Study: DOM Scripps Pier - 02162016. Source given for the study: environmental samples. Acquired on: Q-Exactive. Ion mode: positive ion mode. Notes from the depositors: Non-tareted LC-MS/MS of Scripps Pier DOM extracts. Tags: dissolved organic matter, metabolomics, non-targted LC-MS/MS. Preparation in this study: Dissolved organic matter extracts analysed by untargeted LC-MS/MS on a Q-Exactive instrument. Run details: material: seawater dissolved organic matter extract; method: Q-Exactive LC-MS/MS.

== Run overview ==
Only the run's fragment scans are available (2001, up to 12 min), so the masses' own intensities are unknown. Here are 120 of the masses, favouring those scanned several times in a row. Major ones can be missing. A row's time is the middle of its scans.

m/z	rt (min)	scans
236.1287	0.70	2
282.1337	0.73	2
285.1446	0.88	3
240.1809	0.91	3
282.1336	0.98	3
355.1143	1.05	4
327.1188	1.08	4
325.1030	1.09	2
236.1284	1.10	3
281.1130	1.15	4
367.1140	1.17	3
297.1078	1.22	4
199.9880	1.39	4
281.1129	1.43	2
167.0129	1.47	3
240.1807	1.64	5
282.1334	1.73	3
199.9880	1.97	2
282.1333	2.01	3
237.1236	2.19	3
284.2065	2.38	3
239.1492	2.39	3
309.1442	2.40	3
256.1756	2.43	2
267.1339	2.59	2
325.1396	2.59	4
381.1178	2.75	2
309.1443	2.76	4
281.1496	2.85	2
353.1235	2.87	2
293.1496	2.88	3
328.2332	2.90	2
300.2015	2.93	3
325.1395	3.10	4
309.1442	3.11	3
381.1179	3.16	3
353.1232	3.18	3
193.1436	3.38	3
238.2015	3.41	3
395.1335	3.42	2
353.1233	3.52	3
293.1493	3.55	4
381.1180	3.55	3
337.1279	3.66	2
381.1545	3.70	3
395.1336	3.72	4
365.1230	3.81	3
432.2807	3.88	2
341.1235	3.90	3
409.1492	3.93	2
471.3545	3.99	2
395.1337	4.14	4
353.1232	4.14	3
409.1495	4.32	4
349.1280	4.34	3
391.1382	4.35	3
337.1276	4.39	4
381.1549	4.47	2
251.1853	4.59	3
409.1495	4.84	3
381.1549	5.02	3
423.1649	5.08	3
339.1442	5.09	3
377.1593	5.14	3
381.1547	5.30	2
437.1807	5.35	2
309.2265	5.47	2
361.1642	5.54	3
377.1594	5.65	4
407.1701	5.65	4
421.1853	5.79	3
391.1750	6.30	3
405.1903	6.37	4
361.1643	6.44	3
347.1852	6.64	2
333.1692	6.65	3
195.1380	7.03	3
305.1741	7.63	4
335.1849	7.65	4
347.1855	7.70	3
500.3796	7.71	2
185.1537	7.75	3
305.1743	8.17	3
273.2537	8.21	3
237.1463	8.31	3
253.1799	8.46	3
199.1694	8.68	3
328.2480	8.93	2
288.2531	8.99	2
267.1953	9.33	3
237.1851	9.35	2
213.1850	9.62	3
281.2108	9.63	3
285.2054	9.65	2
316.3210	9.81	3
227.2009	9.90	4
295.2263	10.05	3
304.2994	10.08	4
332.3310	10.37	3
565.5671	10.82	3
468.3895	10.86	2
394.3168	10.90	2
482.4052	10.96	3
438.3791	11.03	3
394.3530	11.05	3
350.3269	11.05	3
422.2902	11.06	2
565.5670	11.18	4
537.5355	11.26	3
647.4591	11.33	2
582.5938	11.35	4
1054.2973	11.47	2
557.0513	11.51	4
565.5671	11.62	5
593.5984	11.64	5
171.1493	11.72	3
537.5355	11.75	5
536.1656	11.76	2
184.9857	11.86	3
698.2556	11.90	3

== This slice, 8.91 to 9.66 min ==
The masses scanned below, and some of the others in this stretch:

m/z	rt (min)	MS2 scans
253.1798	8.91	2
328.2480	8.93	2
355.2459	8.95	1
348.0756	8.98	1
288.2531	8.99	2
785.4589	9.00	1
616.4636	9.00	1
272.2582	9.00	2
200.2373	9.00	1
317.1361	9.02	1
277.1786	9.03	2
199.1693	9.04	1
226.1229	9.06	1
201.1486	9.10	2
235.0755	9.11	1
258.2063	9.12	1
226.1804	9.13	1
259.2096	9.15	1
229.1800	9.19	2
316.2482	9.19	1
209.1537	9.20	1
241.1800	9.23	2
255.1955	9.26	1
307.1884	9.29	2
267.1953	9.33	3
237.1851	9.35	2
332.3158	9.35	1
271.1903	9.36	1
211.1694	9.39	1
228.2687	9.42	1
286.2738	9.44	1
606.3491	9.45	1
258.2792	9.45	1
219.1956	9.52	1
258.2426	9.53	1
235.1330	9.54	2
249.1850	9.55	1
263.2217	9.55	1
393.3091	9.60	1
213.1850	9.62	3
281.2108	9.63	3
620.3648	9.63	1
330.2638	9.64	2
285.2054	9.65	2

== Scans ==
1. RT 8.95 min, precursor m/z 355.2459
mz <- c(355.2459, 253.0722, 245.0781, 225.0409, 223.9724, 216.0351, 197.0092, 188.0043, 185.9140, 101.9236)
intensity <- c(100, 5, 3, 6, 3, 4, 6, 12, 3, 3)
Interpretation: Composition C18H36NaO5+; not identified further. This ion alone may not settle the call.

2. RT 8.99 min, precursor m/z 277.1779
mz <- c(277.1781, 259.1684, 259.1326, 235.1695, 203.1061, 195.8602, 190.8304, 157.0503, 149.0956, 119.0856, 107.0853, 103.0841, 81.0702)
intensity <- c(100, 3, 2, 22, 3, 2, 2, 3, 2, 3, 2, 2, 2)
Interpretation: Tentative composition C15H26NaO3+. This ion alone may not settle the call.

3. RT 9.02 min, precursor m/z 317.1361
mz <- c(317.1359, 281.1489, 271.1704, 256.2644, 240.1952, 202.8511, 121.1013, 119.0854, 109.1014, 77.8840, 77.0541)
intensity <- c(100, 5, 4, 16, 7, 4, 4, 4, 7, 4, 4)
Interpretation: Small ions: 121.1013 C9H13+, 119.0854 C9H11+, 109.1014 C8H13+.

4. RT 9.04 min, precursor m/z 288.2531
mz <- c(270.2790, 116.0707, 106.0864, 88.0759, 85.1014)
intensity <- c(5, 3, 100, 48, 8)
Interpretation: Tentative composition C16H34NO3+. This scan alone may not settle the call.

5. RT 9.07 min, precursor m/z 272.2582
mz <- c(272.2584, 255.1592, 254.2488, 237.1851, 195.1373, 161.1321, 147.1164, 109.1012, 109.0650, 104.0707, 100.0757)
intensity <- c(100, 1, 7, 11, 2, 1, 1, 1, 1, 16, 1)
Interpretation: Fragments: 254.2488 C16H32NO+, 109.1012 C8H13+, 104.0707 C4H10NO2+. Likely formula C16H33NO2 ([M+H]+, ion C16H34NO2+).

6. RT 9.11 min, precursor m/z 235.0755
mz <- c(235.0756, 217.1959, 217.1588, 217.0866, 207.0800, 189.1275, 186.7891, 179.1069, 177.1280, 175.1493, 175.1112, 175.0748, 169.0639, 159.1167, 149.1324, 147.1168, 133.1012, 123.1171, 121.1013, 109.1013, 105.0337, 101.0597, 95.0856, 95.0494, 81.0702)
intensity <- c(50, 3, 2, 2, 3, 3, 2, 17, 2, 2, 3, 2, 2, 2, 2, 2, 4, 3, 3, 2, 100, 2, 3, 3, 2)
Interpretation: Tentative composition C16H11O2+.

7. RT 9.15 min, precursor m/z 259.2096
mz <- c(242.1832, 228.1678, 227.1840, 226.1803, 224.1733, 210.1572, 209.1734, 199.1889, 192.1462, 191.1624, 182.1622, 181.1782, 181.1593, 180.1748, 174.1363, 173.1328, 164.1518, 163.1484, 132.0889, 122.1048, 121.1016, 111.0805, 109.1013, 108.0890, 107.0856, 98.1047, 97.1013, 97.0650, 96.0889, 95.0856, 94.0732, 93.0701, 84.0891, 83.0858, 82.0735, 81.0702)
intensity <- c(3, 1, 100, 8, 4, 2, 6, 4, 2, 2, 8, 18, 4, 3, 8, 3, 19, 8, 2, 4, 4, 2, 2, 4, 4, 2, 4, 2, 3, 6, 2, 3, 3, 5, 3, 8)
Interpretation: Composition C14H28NO3+; not identified further. What was isolated is the M+1 isotope of that ion.

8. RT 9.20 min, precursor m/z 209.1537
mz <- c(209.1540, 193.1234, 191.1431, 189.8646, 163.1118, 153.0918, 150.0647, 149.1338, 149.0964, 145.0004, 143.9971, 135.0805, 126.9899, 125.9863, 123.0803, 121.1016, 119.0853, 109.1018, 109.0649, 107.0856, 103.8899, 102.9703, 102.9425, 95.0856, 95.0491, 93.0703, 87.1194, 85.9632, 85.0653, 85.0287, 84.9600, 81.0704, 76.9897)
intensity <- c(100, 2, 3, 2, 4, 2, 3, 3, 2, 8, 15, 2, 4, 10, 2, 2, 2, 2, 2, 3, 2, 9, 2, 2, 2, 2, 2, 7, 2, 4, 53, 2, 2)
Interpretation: Composition C13H21O2+; not identified further. This scan alone may not settle the call.

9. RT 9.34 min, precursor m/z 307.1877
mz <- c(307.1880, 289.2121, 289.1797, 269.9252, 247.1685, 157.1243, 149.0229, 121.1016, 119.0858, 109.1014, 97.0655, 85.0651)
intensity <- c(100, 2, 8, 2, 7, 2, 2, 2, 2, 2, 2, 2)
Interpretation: Composition C16H28NaO4+; not identified further. This ion alone may not settle the call.

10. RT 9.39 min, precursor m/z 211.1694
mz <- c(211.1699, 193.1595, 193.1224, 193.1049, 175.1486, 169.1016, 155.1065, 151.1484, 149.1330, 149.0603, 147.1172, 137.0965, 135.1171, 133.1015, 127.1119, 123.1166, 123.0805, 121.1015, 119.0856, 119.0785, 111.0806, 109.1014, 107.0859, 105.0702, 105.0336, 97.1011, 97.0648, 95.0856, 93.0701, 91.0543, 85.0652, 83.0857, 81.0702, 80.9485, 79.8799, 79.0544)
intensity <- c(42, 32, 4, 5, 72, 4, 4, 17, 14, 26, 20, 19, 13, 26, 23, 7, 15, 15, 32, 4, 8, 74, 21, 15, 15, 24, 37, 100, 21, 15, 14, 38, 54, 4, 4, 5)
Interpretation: Assigned product ions: 109.1014 C8H13+, 95.0856 C7H11+. Probably FA 13:1;O, C13H24O3, as [M+H-H2O]+.

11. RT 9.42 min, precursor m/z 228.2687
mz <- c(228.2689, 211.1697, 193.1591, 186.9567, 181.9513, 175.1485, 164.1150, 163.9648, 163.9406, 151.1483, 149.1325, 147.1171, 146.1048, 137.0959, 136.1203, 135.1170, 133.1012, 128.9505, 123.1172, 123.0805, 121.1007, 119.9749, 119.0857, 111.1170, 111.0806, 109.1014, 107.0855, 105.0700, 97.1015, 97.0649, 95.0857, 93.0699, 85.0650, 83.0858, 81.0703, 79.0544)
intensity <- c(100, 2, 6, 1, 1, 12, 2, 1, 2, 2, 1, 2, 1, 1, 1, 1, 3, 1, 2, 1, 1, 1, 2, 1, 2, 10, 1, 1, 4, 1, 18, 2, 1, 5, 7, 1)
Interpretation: Fragment formulas: 97.1015 C7H13+, 83.0858 C6H11+. Tentative composition C15H34N+.

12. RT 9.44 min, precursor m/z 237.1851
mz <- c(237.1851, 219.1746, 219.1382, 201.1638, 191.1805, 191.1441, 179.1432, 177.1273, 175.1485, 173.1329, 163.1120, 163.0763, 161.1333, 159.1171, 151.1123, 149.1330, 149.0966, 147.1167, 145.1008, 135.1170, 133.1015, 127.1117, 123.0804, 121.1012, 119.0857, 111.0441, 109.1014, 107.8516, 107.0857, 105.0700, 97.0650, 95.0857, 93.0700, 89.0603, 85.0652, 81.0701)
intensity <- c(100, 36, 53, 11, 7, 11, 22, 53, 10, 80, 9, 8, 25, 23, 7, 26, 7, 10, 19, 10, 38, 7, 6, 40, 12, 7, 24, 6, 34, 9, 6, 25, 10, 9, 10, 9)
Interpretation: Likely formula C15H24O2 ([M+H]+, ion C15H25O2+).

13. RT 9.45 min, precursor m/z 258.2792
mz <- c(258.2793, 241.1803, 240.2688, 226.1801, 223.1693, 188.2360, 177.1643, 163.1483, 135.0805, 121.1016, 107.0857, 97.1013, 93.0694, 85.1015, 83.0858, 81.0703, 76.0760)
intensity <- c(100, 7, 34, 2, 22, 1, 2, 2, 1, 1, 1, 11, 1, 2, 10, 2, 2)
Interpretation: Fragment formulas: 240.2688 C16H34N+, 97.1013 C7H13+, 83.0858 C6H11+. [M+H]+ of C16H35NO; probably 1-aminohexadecan-2-ol, CCCCCCCCCCCCCCC(O)CN or a near isomer.

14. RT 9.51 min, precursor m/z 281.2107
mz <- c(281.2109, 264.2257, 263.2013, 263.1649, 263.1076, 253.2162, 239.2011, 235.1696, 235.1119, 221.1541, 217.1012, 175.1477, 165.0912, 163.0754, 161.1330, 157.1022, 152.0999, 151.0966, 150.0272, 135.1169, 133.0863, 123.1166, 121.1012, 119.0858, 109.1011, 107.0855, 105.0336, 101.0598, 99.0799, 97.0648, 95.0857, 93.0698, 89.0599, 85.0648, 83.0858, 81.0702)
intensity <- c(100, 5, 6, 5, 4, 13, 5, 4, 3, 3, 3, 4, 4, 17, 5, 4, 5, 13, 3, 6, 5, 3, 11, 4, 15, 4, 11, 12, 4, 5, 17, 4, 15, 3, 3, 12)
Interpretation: Fragment formulas: 253.2162 C16H29O2+, 109.1011 C8H13+, 101.0598 C5H9O2+, 95.0857 C7H11+. Tentative composition C17H29O3+.

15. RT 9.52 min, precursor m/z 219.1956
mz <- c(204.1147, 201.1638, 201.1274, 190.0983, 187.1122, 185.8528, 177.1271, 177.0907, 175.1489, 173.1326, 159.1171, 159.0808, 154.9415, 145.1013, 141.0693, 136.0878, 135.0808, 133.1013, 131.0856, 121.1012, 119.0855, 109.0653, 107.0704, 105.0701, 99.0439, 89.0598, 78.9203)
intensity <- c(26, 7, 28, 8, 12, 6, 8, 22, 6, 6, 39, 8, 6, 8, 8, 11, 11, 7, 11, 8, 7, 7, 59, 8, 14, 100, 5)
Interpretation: Assigned product ions: 121.1012 C9H13+, 107.0704 C4H11O3+. Likely formula C12H26O3 ([M+H]+, ion C12H27O3+).

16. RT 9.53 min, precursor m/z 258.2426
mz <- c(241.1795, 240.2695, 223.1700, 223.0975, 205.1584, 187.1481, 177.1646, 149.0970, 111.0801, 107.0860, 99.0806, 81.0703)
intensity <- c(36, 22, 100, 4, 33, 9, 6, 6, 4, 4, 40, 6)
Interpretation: Small ions: 99.0806 C6H11O+.

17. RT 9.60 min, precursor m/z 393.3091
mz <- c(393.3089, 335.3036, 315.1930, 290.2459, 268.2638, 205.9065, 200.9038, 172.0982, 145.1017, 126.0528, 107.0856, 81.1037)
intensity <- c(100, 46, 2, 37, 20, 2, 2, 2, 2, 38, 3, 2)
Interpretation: Assigned product ions: 335.3036 C19H40N2NaO+, 290.2459 C17H33NNaO+, 268.2638 C17H34NO+, 126.0528 C4H9NNaO2+. [M+Na]+ of C21H42N2O3; probably Myristamidopropyl betaine, CCCCCCCCCCCCCC(=O)NCCC[N+](C)(C)CC(=O)[O-] or a near isomer. Class: Carboxylic acids and derivatives.

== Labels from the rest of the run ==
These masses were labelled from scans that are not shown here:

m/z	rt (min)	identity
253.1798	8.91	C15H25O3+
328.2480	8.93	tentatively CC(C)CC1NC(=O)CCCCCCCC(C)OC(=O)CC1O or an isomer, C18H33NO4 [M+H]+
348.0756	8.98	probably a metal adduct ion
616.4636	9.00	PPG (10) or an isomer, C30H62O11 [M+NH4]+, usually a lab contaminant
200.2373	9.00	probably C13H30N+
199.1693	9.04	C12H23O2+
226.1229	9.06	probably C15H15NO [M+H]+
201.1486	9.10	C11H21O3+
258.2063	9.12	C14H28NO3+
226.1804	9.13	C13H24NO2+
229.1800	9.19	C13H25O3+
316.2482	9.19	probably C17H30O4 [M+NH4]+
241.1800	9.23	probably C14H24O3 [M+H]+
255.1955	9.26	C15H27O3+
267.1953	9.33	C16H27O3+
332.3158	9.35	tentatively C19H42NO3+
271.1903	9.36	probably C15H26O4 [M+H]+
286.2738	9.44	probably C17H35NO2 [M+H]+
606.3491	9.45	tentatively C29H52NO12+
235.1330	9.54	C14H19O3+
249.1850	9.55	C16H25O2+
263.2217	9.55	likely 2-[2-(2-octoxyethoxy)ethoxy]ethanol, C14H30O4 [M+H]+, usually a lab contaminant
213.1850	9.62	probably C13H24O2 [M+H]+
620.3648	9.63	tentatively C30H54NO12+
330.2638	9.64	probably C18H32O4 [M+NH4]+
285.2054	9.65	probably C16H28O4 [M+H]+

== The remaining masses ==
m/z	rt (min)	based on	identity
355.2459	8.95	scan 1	probably C18H36NaO5+
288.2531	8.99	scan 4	tentatively C16H34NO3+
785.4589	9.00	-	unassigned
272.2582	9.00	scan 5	probably C16H33NO2 [M+H]+
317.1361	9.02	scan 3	unassigned
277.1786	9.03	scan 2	tentatively C15H26NaO3+
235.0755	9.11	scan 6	tentatively C16H11O2+
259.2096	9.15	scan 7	perhaps an isotope peak of C14H28NO3+
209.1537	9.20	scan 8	probably C13H21O2+
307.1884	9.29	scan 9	probably C16H28NaO4+
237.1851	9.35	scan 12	probably C15H24O2 [M+H]+
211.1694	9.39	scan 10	likely FA 13:1;O, C13H24O3 [M+H-H2O]+
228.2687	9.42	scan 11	tentatively C15H34N+
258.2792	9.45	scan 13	likely 1-aminohexadecan-2-ol or an isomer, C16H35NO [M+H]+
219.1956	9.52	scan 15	probably C12H26O3 [M+H]+
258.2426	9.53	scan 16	unassigned
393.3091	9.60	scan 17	likely Myristamidopropyl betaine or an isomer, C21H42N2O3 [M+Na]+, usually a lab contaminant
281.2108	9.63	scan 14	tentatively C17H29O3+